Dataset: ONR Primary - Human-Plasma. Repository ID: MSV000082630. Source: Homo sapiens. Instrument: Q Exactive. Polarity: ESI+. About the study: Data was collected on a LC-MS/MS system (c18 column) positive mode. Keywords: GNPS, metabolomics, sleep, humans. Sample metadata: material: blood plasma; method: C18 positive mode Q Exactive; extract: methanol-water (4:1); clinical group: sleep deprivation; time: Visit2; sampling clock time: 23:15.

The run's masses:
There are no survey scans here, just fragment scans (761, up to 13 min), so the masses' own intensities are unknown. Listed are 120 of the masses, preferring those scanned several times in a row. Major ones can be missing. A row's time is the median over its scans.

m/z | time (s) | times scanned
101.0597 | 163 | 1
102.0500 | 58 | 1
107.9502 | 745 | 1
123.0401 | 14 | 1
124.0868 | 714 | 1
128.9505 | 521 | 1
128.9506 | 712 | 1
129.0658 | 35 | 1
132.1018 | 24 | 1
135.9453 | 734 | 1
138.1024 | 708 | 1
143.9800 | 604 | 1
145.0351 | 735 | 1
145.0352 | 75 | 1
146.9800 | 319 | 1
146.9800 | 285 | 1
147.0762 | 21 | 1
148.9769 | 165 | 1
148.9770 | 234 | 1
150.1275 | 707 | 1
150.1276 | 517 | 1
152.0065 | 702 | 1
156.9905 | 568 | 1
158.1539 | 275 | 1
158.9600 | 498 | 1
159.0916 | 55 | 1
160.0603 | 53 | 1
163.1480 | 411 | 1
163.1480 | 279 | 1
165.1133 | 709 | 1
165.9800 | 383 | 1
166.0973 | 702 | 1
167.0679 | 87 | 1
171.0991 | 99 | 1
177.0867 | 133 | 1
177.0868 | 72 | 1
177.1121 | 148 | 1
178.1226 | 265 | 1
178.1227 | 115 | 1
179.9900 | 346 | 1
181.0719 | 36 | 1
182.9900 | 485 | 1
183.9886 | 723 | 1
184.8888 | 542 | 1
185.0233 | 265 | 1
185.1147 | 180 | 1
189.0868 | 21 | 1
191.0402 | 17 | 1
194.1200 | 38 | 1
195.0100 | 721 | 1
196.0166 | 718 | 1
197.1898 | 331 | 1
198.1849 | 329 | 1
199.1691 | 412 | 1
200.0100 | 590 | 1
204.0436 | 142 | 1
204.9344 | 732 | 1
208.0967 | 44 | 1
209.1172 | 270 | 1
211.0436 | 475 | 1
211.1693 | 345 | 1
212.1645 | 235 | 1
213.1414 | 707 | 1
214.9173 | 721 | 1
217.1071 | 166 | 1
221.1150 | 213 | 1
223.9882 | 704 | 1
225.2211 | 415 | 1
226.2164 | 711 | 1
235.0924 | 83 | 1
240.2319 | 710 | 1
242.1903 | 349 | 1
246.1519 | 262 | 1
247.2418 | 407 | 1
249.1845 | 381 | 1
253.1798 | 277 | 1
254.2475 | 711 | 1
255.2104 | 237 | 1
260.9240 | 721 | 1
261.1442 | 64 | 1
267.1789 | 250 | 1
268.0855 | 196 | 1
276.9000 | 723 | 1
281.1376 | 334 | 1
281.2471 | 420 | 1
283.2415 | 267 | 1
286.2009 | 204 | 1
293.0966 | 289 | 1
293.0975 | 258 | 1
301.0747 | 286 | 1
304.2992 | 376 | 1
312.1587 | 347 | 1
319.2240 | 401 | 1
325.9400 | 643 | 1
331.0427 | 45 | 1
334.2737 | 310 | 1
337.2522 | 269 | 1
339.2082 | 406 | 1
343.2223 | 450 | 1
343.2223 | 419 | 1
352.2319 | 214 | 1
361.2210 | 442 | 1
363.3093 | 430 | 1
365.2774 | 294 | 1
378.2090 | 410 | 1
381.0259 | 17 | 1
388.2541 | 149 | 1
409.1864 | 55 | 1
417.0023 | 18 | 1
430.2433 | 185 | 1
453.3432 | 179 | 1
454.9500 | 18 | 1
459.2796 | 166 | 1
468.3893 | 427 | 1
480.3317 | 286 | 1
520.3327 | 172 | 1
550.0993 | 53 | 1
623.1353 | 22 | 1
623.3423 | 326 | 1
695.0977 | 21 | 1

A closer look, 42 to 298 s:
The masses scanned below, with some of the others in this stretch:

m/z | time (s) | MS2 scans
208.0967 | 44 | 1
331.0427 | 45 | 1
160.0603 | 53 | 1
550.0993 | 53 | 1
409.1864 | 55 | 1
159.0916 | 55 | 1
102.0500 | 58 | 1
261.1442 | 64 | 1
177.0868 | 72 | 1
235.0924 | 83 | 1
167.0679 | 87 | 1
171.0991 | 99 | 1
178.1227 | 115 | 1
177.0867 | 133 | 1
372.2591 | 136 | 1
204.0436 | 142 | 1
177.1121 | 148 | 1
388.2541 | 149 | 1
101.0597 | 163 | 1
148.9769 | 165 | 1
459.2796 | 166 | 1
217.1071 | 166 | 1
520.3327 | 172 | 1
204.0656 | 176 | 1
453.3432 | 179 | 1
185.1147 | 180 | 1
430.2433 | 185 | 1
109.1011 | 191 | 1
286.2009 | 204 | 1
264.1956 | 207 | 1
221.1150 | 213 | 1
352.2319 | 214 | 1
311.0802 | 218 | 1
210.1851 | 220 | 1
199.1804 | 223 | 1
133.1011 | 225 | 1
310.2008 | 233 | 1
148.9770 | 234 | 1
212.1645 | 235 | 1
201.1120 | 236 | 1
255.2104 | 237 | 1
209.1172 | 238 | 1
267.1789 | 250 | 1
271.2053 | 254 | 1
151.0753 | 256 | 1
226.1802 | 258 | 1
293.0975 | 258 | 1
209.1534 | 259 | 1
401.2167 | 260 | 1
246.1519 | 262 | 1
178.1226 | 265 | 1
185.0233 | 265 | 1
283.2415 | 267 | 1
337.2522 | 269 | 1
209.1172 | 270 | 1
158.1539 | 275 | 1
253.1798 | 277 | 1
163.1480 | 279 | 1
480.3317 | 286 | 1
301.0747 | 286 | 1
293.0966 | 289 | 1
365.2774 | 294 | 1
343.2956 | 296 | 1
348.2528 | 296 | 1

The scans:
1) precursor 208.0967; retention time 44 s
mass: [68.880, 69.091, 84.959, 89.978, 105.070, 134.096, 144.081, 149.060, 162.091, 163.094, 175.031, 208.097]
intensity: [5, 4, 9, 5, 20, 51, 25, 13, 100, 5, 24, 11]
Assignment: Likely formula C11H13NO3 ([M+H]+, ion C11H14NO3+). Estimated probability 0.94.
Peaks: 208.097: precursor; 162.091: C10H12NO+ (loss of CH2O2); 149.060: C9H9O2+ (loss of C2H5NO); 144.081: C10H10N+ (loss of CH2O2 + H2O); 134.096: C9H12N+ (loss of C2H2O3); 105.070: C8H9+ (loss of C3H5NO3)

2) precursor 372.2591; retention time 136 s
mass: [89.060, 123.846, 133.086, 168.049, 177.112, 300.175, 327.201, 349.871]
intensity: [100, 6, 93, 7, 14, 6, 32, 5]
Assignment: Likely formula C16H34O8 ([M+NH4]+, ion C16H38NO8+). Estimated probability 0.97.
Peaks: 327.201: C14H31O8+ (loss of C2H7N); 177.112: C8H17O4+; 133.086: C6H13O3+; 89.060: C4H9O2+

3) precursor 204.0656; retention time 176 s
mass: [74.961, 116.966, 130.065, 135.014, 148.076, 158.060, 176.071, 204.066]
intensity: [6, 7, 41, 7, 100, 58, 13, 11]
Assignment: Likely formula C11H9NO3 ([M+H]+, ion C11H10NO3+). Estimated probability 0.80.
Peaks: 204.066: precursor; 176.071: C10H10NO2+ (loss of CO); 158.060: C10H8NO+ (loss of CH2O2); 148.076: C9H10NO+ (loss of C2O2); 130.065: C9H8N+ (loss of C2H2O3)
Chance of each structure for C11H9NO3 [M+H]+: Indole-3-pyrubate, O=C(O)C(=O)Cc1c[nH]c2ccccc12, p=0.18; not listed, p=0.82

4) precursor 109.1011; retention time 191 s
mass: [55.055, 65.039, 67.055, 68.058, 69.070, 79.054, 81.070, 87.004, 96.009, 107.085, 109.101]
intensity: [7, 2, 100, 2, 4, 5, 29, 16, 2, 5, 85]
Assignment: Composition C8H13+; not identified further. Estimated probability 1.00.
Peaks: 109.101: precursor; 81.070: C6H9+ (loss of C2H4); 79.054: C6H7+ (loss of C2H6); 67.055: C5H7+ (loss of C3H6); 55.055: C4H7+ (loss of C4H6)

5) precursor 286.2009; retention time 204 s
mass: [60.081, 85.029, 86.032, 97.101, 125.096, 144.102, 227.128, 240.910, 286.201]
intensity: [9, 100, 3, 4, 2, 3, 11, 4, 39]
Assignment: Composition C15H28NO4+; not identified further. Estimated probability 1.00. Likely class: Fatty Acyls.
Peaks: 286.201: precursor; 227.128: C12H19O4+ (loss of C3H9N); 97.101: C7H13+ (loss of C8H15NO4); 85.029: C4H5O2+; 60.081: C3H10N+

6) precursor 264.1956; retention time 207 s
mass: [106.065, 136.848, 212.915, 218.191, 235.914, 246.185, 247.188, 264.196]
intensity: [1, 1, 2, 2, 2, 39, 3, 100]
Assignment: Likely formula C16H25NO2 ([M+H]+, ion C16H26NO2+). Estimated probability 0.96.
Peaks: 264.196: precursor; 246.185: C16H24NO+ (loss of H2O); 218.191: C15H24N+ (loss of CH2O2)
Chance of each structure for C16H25NO2 [M+H]+: 11-pyridin-4-ylundecanoic acid, O=C(O)CCCCCCCCCCc1ccncc1, p=0.10; 11-pyridin-2-ylundecanoic acid, O=C(O)CCCCCCCCCCc1ccccn1, p=0.09; not listed, p=0.81

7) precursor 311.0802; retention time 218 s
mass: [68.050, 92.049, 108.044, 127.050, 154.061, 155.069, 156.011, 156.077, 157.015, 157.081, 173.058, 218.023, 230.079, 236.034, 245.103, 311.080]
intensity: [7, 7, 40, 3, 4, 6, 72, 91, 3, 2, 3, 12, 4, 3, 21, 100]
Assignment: [M+H]+, C12H14N4O4S, COc1cc(NS(=O)(=O)c2ccc(N)cc2)nc(OC)n1, Sulfadimethoxine [level 2] Alternative with the same formula: Sulfadoxine (COc1ncnc(NS(=O)(=O)c2ccc(N)cc2)c1OC). (Benzenoids > Benzene and substituted derivatives).
Peaks: 311.080: precursor; 245.103: C12H13N4O2+ (loss of H2O2S); 218.023: C6H8N3O4S+ (loss of C6H7N); 156.077: C6H10N3O2+ (loss of C6H5NO2S); 156.011: C6H6NO2S+ (loss of C6H9N3O2); 154.061: C6H8N3O2+ (loss of C6H7NO2S); 127.050: C5H7N2O2+ (loss of C7H8N2O2S); 108.044: C6H6NO+; 92.049: C6H6N+

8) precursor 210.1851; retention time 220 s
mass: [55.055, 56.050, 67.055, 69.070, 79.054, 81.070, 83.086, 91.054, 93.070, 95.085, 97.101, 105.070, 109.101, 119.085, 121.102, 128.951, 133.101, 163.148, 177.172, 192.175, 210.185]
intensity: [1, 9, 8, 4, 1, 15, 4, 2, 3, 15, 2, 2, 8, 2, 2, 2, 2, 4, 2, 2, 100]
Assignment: Composition C13H24NO+; not identified further. Estimated probability 0.99.
Peaks: 210.185: precursor; 192.175: C13H22N+ (loss of H2O); 163.148: C12H19+ (loss of CH5NO); 133.101: C10H13+; 121.102: C9H13+ (loss of C4H11NO); 109.101: C8H13+ (loss of C5H11NO); 105.070: C8H9+; 97.101: C7H13+ (loss of C6H11NO); 95.085: C7H11+ (loss of C6H13NO); 93.070: C7H9+ (loss of C6H15NO); 91.054: C7H7+; 83.086: C6H11+ (loss of C7H13NO); 81.070: C6H9+ (loss of C7H15NO); 79.054: C6H7+ (loss of C7H17NO); 69.070: C5H9+ (loss of C8H15NO); 67.055: C5H7+ (loss of C8H17NO); 56.050: C3H6N+ (loss of C10H18O); 55.055: C4H7+ (loss of C9H17NO)

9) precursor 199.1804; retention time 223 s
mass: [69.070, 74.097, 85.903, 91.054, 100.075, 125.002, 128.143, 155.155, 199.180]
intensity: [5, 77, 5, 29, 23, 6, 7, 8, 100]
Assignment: Likely formula C11H22N2O ([M+H]+, ion C11H23N2O+). Estimated probability 0.90. Likely class: Organic carbonic acids and derivatives.
Peaks: 199.180: precursor; 155.155: C9H19N2+ (loss of C2H4O); 128.143: C8H18N+ (loss of C3H5NO); 100.075: C5H10NO+ (loss of C6H13N); 91.054: C7H7+; 74.097: C4H12N+ (loss of C7H11NO); 69.070: C5H9+ (loss of C6H14N2O)
Chance of each structure for C11H22N2O [M+H]+: 3-cyclohexyl-1,1-diethylurea, CCN(CC)C(=O)NC1CCCCC1, p=0.20; not listed, p=0.80

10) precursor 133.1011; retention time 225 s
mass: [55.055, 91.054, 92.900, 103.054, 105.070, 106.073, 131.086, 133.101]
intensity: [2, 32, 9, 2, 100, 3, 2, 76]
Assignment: Composition C10H13+; not identified further. Estimated probability 1.00.
Peaks: 133.101: precursor; 105.070: C8H9+ (loss of C2H4); 91.054: C7H7+ (loss of C3H6)

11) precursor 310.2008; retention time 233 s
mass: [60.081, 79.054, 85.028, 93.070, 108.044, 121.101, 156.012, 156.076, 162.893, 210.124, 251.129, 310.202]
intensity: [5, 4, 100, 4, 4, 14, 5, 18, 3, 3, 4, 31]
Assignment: Level 3: CAR 10:3 | C17H27NO4 | [M+H]+.
Peaks: 310.202: precursor; 121.101: C9H13+ (loss of C8H15NO4); 108.044: C6H6NO+; 85.028: C4H5O2+; 60.081: C3H10N+

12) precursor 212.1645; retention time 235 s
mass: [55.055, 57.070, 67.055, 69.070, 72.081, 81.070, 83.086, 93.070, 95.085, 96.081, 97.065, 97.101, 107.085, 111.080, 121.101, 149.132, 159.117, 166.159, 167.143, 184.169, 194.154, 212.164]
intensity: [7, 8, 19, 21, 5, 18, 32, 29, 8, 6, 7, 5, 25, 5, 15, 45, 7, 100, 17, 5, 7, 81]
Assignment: Composition C12H22NO2+; not identified further. Estimated probability 1.00.
Peaks: 212.164: precursor; 194.154: C12H20NO+ (loss of H2O); 184.169: C11H22NO+ (loss of CO); 167.143: C11H19O+ (loss of CH3NO); 166.159: C11H20N+ (loss of CH2O2); 159.117: C12H15+ (loss of 2 H2O + NH3); 149.132: C11H17+ (loss of CH5NO2); 121.101: C9H13+ (loss of C3H9NO2); 111.080: C7H11O+ (loss of C5H11NO); 107.085: C8H11+ (loss of C4H11NO2); 97.101: C7H13+ (loss of C5H9NO2); 97.065: C6H9O+ (loss of C6H13NO); 96.081: C6H10N+ (loss of C6H12O2); 95.085: C7H11+ (loss of C5H11NO2); 93.070: C7H9+ (loss of C5H13NO2); 83.086: C6H11+ (loss of C6H11NO2); 81.070: C6H9+ (loss of C6H13NO2); 72.081: C4H10N+ (loss of C8H12O2); 69.070: C5H9+ (loss of C7H13NO2); 67.055: C5H7+ (loss of C7H15NO2); 57.070: C4H9+ (loss of C8H13NO2); 55.055: C4H7+ (loss of C8H15NO2)

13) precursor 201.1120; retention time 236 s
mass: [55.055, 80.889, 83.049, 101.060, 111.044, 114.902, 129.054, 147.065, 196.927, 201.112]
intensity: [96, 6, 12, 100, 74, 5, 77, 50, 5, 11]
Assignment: Composition C10H17O4+; not identified further. Estimated probability 1.00.
Peaks: 201.112: precursor; 147.065: C6H11O4+ (loss of C4H6); 129.054: C6H9O3+ (loss of C4H8O); 111.044: C6H7O2+ (loss of C4H10O2); 101.060: C5H9O2+ (loss of C5H8O2); 83.049: C5H7O+ (loss of C5H10O3); 55.055: C4H7+ (loss of C6H10O4)

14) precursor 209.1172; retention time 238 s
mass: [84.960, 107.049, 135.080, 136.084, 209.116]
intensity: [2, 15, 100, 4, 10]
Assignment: Composition C12H17O3+; not identified further. Estimated probability 0.99.
Peaks: 209.116: precursor; 135.080: C9H11O+ (loss of C3H6O2); 107.049: C7H7O+ (loss of C5H10O2)

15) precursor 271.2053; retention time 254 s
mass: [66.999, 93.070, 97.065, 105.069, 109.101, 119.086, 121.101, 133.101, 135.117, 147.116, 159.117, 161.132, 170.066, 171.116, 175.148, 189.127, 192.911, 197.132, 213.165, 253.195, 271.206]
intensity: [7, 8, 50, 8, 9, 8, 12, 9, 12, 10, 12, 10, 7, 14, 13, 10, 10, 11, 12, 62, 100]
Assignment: Composition C19H27O+; not identified further. Estimated probability 1.00.
Peaks: 271.206: precursor; 253.195: C19H25+ (loss of H2O); 213.165: C16H21+ (loss of C3H6O); 197.132: C15H17+ (loss of C4H10O); 189.127: C13H17O+ (loss of C6H10); 175.148: C13H19+ (loss of C6H8O); 171.116: C13H15+ (loss of C6H12O); 161.132: C12H17+ (loss of C7H10O); 159.117: C12H15+ (loss of C7H12O); 147.116: C11H15+ (loss of C8H12O); 135.117: C10H15+ (loss of C9H12O); 133.101: C10H13+ (loss of C9H14O); 121.101: C9H13+ (loss of C10H14O); 119.086: C9H11+ (loss of C10H16O); 109.101: C8H13+ (loss of C11H14O); 105.069: C8H9+ (loss of C11H18O); 97.065: C6H9O+ (loss of C13H18); 93.070: C7H9+ (loss of C12H18O)

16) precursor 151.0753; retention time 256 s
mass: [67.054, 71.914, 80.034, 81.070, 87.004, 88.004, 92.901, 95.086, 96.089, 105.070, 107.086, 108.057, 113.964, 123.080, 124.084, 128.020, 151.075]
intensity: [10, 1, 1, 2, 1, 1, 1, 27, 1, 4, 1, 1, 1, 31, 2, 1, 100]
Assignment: Composition C9H11O2+; not identified further. Estimated probability 1.00.
Peaks: 151.075: precursor; 123.080: C8H11O+ (loss of CO); 107.086: C8H11+ (loss of CO2); 105.070: C8H9+ (loss of CH2O2); 95.086: C7H11+ (loss of C2O2); 81.070: C6H9+ (loss of C3H2O2); 67.054: C5H7+ (loss of C4H4O2)

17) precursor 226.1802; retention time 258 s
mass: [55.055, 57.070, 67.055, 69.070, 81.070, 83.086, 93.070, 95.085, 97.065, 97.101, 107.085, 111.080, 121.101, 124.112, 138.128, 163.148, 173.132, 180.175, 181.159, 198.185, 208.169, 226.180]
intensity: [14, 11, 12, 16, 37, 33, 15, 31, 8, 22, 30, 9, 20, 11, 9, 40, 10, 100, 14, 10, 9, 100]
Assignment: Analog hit: FA 13:1;O2 | [M+H-H2O]+ | delta -0.9840 | +HN -O. That gives C13H24NO2+. Likely change: O replaced by NH (such as acid to amide). Treat the relationship as a lead only.
Peaks: 226.180: precursor; 181.159: C12H21O+ (loss of CH3NO); 180.175: C12H22N+ (loss of CH2O2); 163.148: C12H19+ (loss of CH5NO2); 138.128: C9H16N+ (loss of C4H8O2); 124.112: C8H14N+ (loss of C5H10O2); 121.101: C9H13+ (loss of C4H11NO2); 111.080: C7H11O+ (loss of C6H13NO); 107.085: C8H11+ (loss of C5H13NO2); 97.101: C7H13+ (loss of C6H11NO2); 97.065: C6H9O+ (loss of C7H15NO); 95.085: C7H11+ (loss of C6H13NO2); 93.070: C7H9+ (loss of C6H15NO2); 83.086: C6H11+ (loss of C7H13NO2); 81.070: C6H9+ (loss of C7H15NO2); 69.070: C5H9+ (loss of C8H15NO2); 67.055: C5H7+ (loss of C8H17NO2); 57.070: C4H9+ (loss of C9H15NO2); 55.055: C4H7+ (loss of C9H17NO2)

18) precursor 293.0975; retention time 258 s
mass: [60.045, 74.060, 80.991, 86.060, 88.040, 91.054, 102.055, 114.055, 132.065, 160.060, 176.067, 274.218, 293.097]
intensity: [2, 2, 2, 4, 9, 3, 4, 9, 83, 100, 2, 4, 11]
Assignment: C10H16N2O8, seen as [M+H]+. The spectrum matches EDTA, O=C(O)CN(CCN(CC(=O)O)CC(=O)O)CC(=O)O (MSI level 2). Compound class: Organic acids and derivatives > Carboxylic acids and derivatives.
Peaks: 293.097: precursor; 160.060: C6H10NO4+ from *CCN(CC(=O)O)CC(=O)O; 132.065: C5H10NO3+ (loss of C5H7NO5); 114.055: C5H8NO2+ (loss of C5H9NO6); 102.055: C4H8NO2+ (loss of C6H9NO6); 88.040: C3H6NO2+; 86.060: C4H8NO+; 74.060: C3H8NO+; 60.045: C2H6NO+

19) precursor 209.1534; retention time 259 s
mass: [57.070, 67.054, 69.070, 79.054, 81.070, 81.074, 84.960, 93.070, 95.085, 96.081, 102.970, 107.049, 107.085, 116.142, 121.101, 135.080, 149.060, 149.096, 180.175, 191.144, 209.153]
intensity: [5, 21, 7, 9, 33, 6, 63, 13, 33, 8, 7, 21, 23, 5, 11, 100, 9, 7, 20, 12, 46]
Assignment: Composition C13H21O2+; not identified further. Estimated probability 0.98.
Peaks: 209.153: precursor; 191.144: C13H19O+ (loss of H2O); 149.096: C10H13O+ (loss of C3H8O); 135.080: C9H11O+ (loss of C4H10O); 121.101: C9H13+ (loss of C4H8O2); 107.085: C8H11+ (loss of C5H10O2); 107.049: C7H7O+ (loss of C6H14O); 95.085: C7H11+ (loss of C6H10O2); 93.070: C7H9+ (loss of C6H12O2); 81.070: C6H9+ (loss of C7H12O2); 79.054: C6H7+ (loss of C7H14O2); 69.070: C5H9+ (loss of C8H12O2); 67.054: C5H7+ (loss of C8H14O2); 57.070: C4H9+ (loss of C9H12O2)
Chance of each structure for C13H20O2 [M+H]+: CC1CC=C2C(C)(C)CC(=O)CC2(C)O1, p=0.10; CC1(C)OC1CCC1=CCCC(C=O)C1, p=0.04; CC1(C)OC1CCC1=CCC(C=O)CC1, p=0.04; not listed, p=0.82

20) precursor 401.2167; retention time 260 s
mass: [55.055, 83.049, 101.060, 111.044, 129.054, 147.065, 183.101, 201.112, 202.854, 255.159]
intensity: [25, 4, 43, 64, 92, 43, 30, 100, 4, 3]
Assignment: Composition C20H33O8+; not identified further. Estimated probability 1.00. Likely class: Carboxylic acids and derivatives.
Peaks: 201.112: C10H17O4+; 183.101: C10H15O3+; 147.065: C6H11O4+; 129.054: C6H9O3+; 111.044: C6H7O2+; 101.060: C5H9O2+; 55.055: C4H7+

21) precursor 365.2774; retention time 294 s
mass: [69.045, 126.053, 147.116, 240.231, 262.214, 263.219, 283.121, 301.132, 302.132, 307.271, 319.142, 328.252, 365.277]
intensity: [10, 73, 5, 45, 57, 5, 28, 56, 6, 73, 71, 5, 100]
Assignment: [M+Na]+ of C19H38N2O3: Lauramidopropyl betaine, CCCCCCCCCCCC(=O)NCCC[N+](C)(C)CC(=O)[O-], or an isomer much like it. Estimated probability 0.98.
Peaks: 365.277: precursor; 307.271: C17H36N2NaO+ (loss of C2H2O2); 262.214: C15H29NNaO+ (loss of C4H9NO2); 240.231: C15H30NO+ (loss of C4H8NNaO2); 147.116: C11H15+; 126.053: C4H9NNaO2+; 69.045: C3H5N2+

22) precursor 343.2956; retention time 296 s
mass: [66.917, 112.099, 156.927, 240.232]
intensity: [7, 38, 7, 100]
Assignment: Comes out with scan 21, and the two masses fit one molecule, C19H38N2O3, as [M+Na]+ there and [M+H]+ here. So this ion is probably C19H39N2O3+.
Peaks: 240.232: C15H30NO+ (loss of C4H9NO2)

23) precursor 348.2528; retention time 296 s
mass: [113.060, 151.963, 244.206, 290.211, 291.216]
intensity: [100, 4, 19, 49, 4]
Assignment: Composition C21H34NO3+; not identified further. Estimated probability 1.00.
Peaks: 290.211: C18H28NO2+ (loss of C3H6O); 244.206: C17H26N+ (loss of C4H8O3); 113.060: C6H9O2+

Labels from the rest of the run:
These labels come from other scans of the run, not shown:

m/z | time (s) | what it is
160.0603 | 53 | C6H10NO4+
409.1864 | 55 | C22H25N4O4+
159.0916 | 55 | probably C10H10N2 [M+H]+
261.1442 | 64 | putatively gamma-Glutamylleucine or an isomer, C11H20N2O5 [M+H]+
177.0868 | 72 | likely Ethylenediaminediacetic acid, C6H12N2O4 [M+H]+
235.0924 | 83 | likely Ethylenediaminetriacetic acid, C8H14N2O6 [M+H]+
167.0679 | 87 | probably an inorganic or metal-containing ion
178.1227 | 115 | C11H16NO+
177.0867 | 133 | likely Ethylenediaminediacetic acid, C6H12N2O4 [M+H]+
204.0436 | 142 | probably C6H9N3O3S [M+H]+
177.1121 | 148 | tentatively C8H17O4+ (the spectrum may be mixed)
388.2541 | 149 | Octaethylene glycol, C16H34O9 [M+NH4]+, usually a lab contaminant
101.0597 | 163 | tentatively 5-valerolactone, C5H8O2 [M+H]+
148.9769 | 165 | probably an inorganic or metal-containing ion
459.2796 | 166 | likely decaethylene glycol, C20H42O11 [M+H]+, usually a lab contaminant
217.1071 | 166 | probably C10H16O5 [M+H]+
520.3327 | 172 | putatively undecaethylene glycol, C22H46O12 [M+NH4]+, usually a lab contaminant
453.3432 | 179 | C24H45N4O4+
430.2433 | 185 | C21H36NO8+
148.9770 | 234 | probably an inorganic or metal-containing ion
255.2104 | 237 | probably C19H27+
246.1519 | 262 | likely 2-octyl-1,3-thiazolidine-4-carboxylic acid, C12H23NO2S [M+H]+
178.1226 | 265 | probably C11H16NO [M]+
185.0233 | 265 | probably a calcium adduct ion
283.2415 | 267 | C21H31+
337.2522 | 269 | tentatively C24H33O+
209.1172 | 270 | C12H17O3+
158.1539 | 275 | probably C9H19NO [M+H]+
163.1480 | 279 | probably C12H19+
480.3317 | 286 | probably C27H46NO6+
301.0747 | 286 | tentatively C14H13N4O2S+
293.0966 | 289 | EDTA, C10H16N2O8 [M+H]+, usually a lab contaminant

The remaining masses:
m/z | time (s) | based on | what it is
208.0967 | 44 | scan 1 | probably C11H13NO3 [M+H]+
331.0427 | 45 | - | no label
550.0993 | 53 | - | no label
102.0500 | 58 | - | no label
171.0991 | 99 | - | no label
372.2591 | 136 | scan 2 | probably C16H34O8 [M+NH4]+
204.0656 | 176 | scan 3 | probably C11H9NO3 [M+H]+
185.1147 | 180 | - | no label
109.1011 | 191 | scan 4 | C8H13+
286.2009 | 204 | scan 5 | C15H28NO4+
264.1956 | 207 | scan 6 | probably C16H25NO2 [M+H]+
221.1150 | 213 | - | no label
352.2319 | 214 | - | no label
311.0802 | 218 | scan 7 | putatively Sulfadimethoxine or an isomer, C12H14N4O4S [M+H]+, often an added standard
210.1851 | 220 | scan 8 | C13H24NO+
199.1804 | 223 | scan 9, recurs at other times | probably C11H22N2O [M+H]+ (perhaps background, or a peak's tail)
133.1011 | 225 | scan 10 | C10H13+
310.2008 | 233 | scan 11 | CAR 10:3, C17H27NO4 [M+H]+
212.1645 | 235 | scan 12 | C12H22NO2+
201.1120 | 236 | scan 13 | C10H17O4+
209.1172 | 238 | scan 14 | C12H17O3+
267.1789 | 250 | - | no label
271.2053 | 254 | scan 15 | C19H27O+
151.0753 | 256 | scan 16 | C9H11O2+
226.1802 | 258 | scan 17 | C13H24NO2+
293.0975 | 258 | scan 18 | putatively EDTA, C10H16N2O8 [M+H]+, usually a lab contaminant
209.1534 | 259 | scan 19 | C13H21O2+
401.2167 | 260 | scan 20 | C20H33O8+
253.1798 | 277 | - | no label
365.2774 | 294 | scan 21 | Lauramidopropyl betaine or an isomer, C19H38N2O3 [M+Na]+, usually a lab contaminant
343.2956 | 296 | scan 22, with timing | probably [M+H]+ of the molecule that gives 365.2774 (Lauramidopropyl betaine or an isomer), usually a lab contaminant
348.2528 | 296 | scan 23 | C21H34NO3+

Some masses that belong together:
- At 294 s, 2 masses probably come from one molecule, Lauramidopropyl betaine or an isomer (C19H38N2O3), usually a lab contaminant: 365.2774 [M+Na]+ and 343.2956 [M+H]+.